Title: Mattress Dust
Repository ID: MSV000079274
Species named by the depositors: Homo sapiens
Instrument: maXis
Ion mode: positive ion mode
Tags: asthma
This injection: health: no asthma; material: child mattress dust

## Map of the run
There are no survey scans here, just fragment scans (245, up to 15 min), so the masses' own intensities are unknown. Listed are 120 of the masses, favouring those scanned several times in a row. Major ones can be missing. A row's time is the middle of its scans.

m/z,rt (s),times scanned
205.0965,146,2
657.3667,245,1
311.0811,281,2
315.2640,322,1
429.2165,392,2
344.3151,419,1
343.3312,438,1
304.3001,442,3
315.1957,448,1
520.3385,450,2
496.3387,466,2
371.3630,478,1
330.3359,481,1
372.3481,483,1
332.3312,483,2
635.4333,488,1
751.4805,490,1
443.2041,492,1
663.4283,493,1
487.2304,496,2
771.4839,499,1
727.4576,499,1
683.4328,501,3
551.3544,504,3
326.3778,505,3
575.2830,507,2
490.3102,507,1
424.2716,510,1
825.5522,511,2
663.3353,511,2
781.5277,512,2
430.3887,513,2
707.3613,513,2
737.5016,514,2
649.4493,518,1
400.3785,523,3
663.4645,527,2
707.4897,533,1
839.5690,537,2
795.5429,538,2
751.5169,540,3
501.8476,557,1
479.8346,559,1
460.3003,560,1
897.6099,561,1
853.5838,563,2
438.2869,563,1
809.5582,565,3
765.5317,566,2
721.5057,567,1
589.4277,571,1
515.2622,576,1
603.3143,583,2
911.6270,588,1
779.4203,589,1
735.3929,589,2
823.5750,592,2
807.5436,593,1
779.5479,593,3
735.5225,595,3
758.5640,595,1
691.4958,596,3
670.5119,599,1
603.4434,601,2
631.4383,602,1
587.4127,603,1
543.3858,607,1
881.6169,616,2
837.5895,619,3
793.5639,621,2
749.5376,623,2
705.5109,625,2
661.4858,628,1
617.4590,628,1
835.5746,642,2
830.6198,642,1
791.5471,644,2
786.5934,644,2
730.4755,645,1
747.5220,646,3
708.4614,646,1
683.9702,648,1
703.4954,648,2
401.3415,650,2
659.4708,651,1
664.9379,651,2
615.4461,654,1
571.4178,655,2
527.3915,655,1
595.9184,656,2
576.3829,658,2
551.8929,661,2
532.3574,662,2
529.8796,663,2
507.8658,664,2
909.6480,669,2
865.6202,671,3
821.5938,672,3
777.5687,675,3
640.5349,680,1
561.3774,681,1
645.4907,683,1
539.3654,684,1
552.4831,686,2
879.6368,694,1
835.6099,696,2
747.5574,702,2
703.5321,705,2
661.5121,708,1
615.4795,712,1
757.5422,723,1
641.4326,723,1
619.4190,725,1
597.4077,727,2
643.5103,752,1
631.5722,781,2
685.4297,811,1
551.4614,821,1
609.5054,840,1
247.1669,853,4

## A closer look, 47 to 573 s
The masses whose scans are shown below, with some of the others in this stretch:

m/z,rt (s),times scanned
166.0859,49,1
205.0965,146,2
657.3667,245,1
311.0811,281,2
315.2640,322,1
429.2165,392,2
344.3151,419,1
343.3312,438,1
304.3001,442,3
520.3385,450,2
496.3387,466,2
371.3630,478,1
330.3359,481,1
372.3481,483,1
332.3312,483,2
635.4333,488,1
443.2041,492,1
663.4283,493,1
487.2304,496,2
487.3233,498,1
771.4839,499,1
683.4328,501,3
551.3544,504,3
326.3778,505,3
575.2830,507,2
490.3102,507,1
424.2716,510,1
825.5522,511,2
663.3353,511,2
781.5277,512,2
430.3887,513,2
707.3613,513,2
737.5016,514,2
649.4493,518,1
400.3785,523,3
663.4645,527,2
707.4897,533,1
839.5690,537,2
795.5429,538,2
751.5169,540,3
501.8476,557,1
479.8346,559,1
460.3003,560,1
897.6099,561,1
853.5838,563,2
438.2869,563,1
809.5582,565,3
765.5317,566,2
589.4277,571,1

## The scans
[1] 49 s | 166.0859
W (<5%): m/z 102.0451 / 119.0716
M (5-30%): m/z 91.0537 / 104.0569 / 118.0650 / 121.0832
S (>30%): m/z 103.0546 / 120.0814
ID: [M+H]+ of C9H11NO2; best candidate, uncertain: Phenylalanine, NC(Cc1ccccc1)C(=O)O.
Annotated peaks:
120.0814 = C8H10N+ (CH2O2 lost)
118.0650 = C8H8N+ (CH4O2 lost)
103.0546 = C8H7+ (CH5NO2 lost)
91.0537 = C7H7+ (C2H5NO2 lost)
Structure candidates for C9H11NO2 [M+H]+, most likely first:
Phenylalanine, NC(Cc1ccccc1)C(=O)O: 67%
not listed: 33%

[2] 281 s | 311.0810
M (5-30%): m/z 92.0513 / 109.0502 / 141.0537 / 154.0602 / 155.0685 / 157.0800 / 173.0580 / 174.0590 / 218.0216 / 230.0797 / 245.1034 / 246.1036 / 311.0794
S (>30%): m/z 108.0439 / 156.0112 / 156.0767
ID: Likely Sulfadimethoxine, COc1cc(NS(=O)(=O)c2ccc(N)cc2)nc(OC)n1 (C12H14N4O4S, [M+H]+).
Annotated peaks:
311.0794 = precursor
245.1034 = C12H13N4O2+ (H2O2S lost)
156.0767 = C6H10N3O2+ from *Nc1cc(OC)nc(OC)n1
156.0112 = C6H6NO2S+ from *S(=O)(=O)c1ccc(N)cc1
154.0602 = C6H8N3O2+ from *Nc1cc(OC)nc(OC)n1
141.0537 = C7H9O3+
108.0439 = C6H6NO+
Structure candidates for C12H14N4O4S [M+H]+, most likely first:
Sulfadimethoxine, COc1cc(NS(=O)(=O)c2ccc(N)cc2)nc(OC)n1: 78%
sulphamoprine, COc1cc(OC)nc(NS(=O)(=O)c2ccc(N)cc2)n1: 9%
Sulfadoxine, COc1ncnc(NS(=O)(=O)c2ccc(N)cc2)c1OC: 5%
not listed: 8%

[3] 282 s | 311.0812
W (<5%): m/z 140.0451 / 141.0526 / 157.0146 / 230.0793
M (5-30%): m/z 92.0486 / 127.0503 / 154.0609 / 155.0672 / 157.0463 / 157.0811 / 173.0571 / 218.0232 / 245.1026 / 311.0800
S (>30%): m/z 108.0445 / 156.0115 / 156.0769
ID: Likely Sulfadimethoxine, COc1cc(NS(=O)(=O)c2ccc(N)cc2)nc(OC)n1 (C12H14N4O4S, [M+H]+). Likely class: Benzene and substituted derivatives.
Annotated peaks:
311.0800 = precursor
245.1026 = C12H13N4O2+ (H2O2S lost)
218.0232 = C6H8N3O4S+ from *S(=O)(=O)Nc1cc(OC)nc(OC)n1
173.0571 = C6H9N2O4+
156.0769 = C6H10N3O2+ from *Nc1cc(OC)nc(OC)n1
156.0115 = C6H6NO2S+ from *S(=O)(=O)c1ccc(N)cc1
154.0609 = C6H8N3O2+ from *Nc1cc(OC)nc(OC)n1
127.0503 = C5H7N2O2+
108.0445 = C6H6NO+
92.0486 = C6H6N+ from *c1ccc(N)cc1
Structure candidates for C12H14N4O4S [M+H]+, most likely first:
Sulfadimethoxine, COc1cc(NS(=O)(=O)c2ccc(N)cc2)nc(OC)n1: 79%
sulphamoprine, COc1cc(OC)nc(NS(=O)(=O)c2ccc(N)cc2)n1: 9%
Sulfadoxine, COc1ncnc(NS(=O)(=O)c2ccc(N)cc2)c1OC: 5%
not listed: 7%

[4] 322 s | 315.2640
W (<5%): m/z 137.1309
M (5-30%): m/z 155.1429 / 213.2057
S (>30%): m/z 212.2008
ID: [M+H]+ of C17H34N2O3; best candidate, uncertain: 2-[3-(decanoylamino)propyl-dimethylazaniumyl]acetate, CCCCCCCCCC(=O)NCCC[N+](C)(C)CC(=O)[O-].
Annotated peaks:
212.2008 = C13H26NO+
155.1429 = C10H19O+
137.1309 = C10H17+
Structure candidates for C17H34N2O3 [M+H]+, most likely first:
2-[3-(decanoylamino)propyl-dimethylazaniumyl]acetate, CCCCCCCCCC(=O)NCCC[N+](C)(C)CC(=O)[O-]: 54%
not listed: 46%

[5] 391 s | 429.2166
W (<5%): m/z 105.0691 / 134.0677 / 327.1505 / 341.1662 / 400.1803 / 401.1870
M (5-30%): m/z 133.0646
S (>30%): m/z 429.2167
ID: Precursor loses C2H4 to 401.1870. Ranked ion formulas (unconfirmed): C27H29N2O3+ 0.25.

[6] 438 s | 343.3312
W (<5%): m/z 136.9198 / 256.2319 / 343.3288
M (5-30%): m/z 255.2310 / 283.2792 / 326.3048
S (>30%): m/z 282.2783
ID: C20H43N2O2+; most likely C20H42N2O2 as [M+H]+. No structure assigned.
Annotated peaks:
343.3288 = precursor
326.3048 = C20H40NO2+ (NH3 lost)
282.2783 = C18H36NO+ (C2H7NO lost)
255.2310 = C16H31O2+ (C4H12N2 lost)

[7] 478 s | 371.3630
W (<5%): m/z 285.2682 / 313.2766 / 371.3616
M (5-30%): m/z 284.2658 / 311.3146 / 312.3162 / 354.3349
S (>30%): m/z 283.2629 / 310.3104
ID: C22H47N2O2+; most likely C22H46N2O2 as [M+H]+. No structure assigned.
Annotated peaks:
371.3616 = precursor
354.3349 = C22H44NO2+ (NH3 lost)
310.3104 = C20H40NO+ (C2H7NO lost)
283.2629 = C18H35O2+ (C4H12N2 lost)

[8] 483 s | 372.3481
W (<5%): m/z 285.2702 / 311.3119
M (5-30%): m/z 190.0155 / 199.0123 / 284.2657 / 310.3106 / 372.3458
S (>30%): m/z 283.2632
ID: C22H46NO3+; most likely C22H45NO3 as [M+H]+. No structure assigned.
Annotated peaks:
372.3458 = precursor
310.3106 = C20H40NO+ (C2H6O2 lost)
283.2632 = C18H35O2+ (C4H11NO lost)
Structure candidates for C22H46NO3 [M]+, most likely first:
2-hexadecanoyloxyethyl-(2-hydroxyethyl)-dimethylazanium, CCCCCCCCCCCCCCCC(=O)OCC[N+](C)(C)CCO: 11%
not listed: 89%

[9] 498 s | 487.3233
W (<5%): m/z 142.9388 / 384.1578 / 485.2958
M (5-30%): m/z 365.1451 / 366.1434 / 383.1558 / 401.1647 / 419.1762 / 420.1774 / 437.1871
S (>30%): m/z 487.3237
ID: Tentative composition C24H48NaO8+. This ion alone may not settle the call.

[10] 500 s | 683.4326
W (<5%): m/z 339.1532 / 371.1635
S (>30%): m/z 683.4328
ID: Likely Dereplicator Identification - 26-deoxylaidlomycin, CCC(=O)OC(C(C)C(=O)O)C(C)C1OC2(CCC(C)(C3CCC(C)(C4OC(C5OC(C)(O)C(C)CC5C)CC4C)O3)O2)CC(O)C1C (C37H62O11, [M+H]+). A better scan would help confirm this.
Annotated peaks:
683.4328 = precursor
371.1635 = C25H23O3+
Structure candidates for C37H62O11 [M+H]+, most likely first:
Dereplicator Identification - 26-deoxylaidlomycin, CCC(=O)OC(C(C)C(=O)O)C(C)C1OC2(CCC(C)(C3CCC(C)(C4OC(C5OC(C)(O)C(C)CC5C)CC4C)O3)O2)CC(O)C1C: 75%
not listed: 25%

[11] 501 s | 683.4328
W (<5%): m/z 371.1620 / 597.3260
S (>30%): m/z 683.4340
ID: [M+H]+ of C37H62O11; best candidate, uncertain: Dereplicator Identification - 26-deoxylaidlomycin, CCC(=O)OC(C(C)C(=O)O)C(C)C1OC2(CCC(C)(C3CCC(C)(C4OC(C5OC(C)(O)C(C)CC5C)CC4C)O3)O2)CC(O)C1C. A better scan would help confirm this.
Annotated peaks:
683.4340 = precursor
597.3260 = C31H49O11+ (C6H14 lost)
371.1620 = C25H23O3+
Structure candidates for C37H62O11 [M+H]+, most likely first:
Dereplicator Identification - 26-deoxylaidlomycin, CCC(=O)OC(C(C)C(=O)O)C(C)C1OC2(CCC(C)(C3CCC(C)(C4OC(C5OC(C)(O)C(C)CC5C)CC4C)O3)O2)CC(O)C1C: 59%
CCC(=O)OC(C(C)C(=O)O)C(C)C1OC2(CCC1C)CCC(C)(C1CCC(C)(C3OC(C4OC(O)(CO)C(C)CC4C)CC3C)O1)O2 (in silico): 3%
not listed: 38%

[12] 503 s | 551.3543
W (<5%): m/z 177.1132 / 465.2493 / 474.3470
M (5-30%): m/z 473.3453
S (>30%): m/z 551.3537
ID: Tentative composition C29H52NaO8+.

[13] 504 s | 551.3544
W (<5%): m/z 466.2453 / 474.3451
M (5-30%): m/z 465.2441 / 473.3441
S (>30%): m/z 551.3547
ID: Tentative composition C29H52NaO8+.

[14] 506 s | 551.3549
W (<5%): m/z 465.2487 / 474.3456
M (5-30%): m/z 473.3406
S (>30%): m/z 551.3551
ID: Tentative composition C29H52NaO8+.

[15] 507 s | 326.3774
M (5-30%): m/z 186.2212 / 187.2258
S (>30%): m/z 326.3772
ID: Didecyl-dimethylammonium, CCCCCCCCCC[N+](C)(C)CCCCCCCCCC or a close isomer (C22H48N, [M]+).
Annotated peaks:
326.3772 = precursor
186.2212 = C12H28N+

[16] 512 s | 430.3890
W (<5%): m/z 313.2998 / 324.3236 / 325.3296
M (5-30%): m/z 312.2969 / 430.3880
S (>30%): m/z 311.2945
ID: [M]+ of C25H52NO4; a weak lead is bis(2-hydroxyethyl)-methyl-(2-octadecanoyloxyethyl)azanium, CCCCCCCCCCCCCCCCCC(=O)OCC[N+](C)(CCO)CCO or something close to it.
Annotated peaks:
430.3880 = precursor
311.2945 = C20H39O2+

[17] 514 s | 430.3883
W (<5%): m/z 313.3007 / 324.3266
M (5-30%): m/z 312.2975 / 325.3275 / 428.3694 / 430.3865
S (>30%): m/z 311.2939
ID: [M]+ of C25H52NO4; a weak lead is bis(2-hydroxyethyl)-methyl-(2-octadecanoyloxyethyl)azanium, CCCCCCCCCCCCCCCCCC(=O)OCC[N+](C)(CCO)CCO or something close to it.
Annotated peaks:
430.3865 = precursor
324.3266 = C21H42NO+
311.2939 = C20H39O2+

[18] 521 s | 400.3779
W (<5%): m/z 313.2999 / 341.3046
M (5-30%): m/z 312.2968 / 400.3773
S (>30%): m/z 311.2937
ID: [M]+ of C24H50NO3; a weak lead is 2-hydroxyethyl-dimethyl-(2-octadecanoyloxyethyl)azanium, CCCCCCCCCCCCCCCCCC(=O)OCC[N+](C)(C)CCO or something close to it.
Annotated peaks:
400.3773 = precursor
311.2937 = C20H39O2+ (C4H11NO lost)

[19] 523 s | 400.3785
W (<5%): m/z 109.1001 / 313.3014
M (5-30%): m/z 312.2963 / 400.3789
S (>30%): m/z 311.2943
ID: [M]+ of C24H50NO3; a weak lead is 2-hydroxyethyl-dimethyl-(2-octadecanoyloxyethyl)azanium, CCCCCCCCCCCCCCCCCC(=O)OCC[N+](C)(C)CCO or something close to it.
Annotated peaks:
400.3789 = precursor
311.2943 = C20H39O2+ (C4H11NO lost)

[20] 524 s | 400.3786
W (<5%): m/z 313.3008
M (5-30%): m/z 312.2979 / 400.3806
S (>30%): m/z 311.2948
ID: [M]+ of C24H50NO3; a weak lead is 2-hydroxyethyl-dimethyl-(2-octadecanoyloxyethyl)azanium, CCCCCCCCCCCCCCCCCC(=O)OCC[N+](C)(C)CCO or something close to it.
Annotated peaks:
400.3806 = precursor
311.2948 = C20H39O2+ (C4H11NO lost)

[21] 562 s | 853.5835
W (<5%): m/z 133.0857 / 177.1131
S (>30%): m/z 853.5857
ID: C42H86NaO15+; most likely C42H86O15 as [M+Na]+. No structure assigned. This ion alone may not settle the call.
Annotated peaks:
853.5857 = precursor
177.1131 = C8H17O4+
133.0857 = C6H13O3+

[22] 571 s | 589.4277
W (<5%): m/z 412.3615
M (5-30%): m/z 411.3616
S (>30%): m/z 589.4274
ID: Tentative composition C32H61O9+. A better scan would help confirm this.
Annotated peaks:
589.4274 = precursor
411.3616 = C29H47O+
Structure candidates for C32H60O9 [M+H]+, most likely first:
C=C(C)C(=O)OCCOCCOCCOCCOCCOCCOC(=O)CCCCCCCCCCCCCCC: 16%
not listed: 84%

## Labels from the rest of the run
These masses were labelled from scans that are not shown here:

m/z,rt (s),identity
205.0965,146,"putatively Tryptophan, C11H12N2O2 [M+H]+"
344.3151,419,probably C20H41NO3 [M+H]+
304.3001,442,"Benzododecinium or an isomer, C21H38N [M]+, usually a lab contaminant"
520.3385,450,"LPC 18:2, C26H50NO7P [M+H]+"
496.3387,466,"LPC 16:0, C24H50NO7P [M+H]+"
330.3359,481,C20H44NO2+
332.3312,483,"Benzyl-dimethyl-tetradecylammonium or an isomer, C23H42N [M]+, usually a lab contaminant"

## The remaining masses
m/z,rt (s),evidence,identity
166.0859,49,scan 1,"tentatively Phenylalanine, C9H11NO2 [M+H]+"
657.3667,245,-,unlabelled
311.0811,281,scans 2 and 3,"likely Sulfadimethoxine, C12H14N4O4S [M+H]+, often an added standard"
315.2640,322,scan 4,"tentatively 2-[3-(decanoylamino)propyl-dimethylazaniumyl]acetate, C17H34N2O3 [M+H]+, usually a lab contaminant"
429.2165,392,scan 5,unlabelled
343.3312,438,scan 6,probably C20H42N2O2 [M+H]+
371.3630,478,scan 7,probably C22H46N2O2 [M+H]+
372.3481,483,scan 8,probably C22H45NO3 [M+H]+
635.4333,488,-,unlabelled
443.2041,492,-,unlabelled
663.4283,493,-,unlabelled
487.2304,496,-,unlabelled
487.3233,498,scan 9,tentatively C24H48NaO8+
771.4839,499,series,"probably an ethoxylated polymer, in a series with steps of C2H4O"
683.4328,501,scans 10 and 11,"likely Dereplicator Identification - 26-deoxylaidlomycin, C37H62O11 [M+H]+, though it lies in a PEG-type series"
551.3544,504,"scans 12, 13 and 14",tentatively C29H52NaO8+
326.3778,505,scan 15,"Didecyl-dimethylammonium or an isomer, C22H48N [M]+, usually a lab contaminant"
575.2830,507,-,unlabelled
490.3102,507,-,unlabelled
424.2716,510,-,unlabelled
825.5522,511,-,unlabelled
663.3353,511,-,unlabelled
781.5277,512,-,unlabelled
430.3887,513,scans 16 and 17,"tentatively bis(2-hydroxyethyl)-methyl-(2-octadecanoyloxyethyl)azanium or an isomer, C25H52NO4 [M]+, usually a lab contaminant"
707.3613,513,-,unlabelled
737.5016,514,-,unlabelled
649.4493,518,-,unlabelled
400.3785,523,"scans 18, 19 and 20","tentatively 2-hydroxyethyl-dimethyl-(2-octadecanoyloxyethyl)azanium or an isomer, C24H50NO3 [M]+, usually a lab contaminant"
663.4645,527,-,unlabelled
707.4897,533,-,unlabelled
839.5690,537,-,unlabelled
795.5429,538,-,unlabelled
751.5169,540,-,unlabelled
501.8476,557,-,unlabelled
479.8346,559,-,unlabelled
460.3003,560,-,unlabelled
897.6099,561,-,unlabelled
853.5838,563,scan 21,probably C42H86O15 [M+Na]+
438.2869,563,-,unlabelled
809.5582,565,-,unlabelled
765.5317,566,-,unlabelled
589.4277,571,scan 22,tentatively C32H61O9+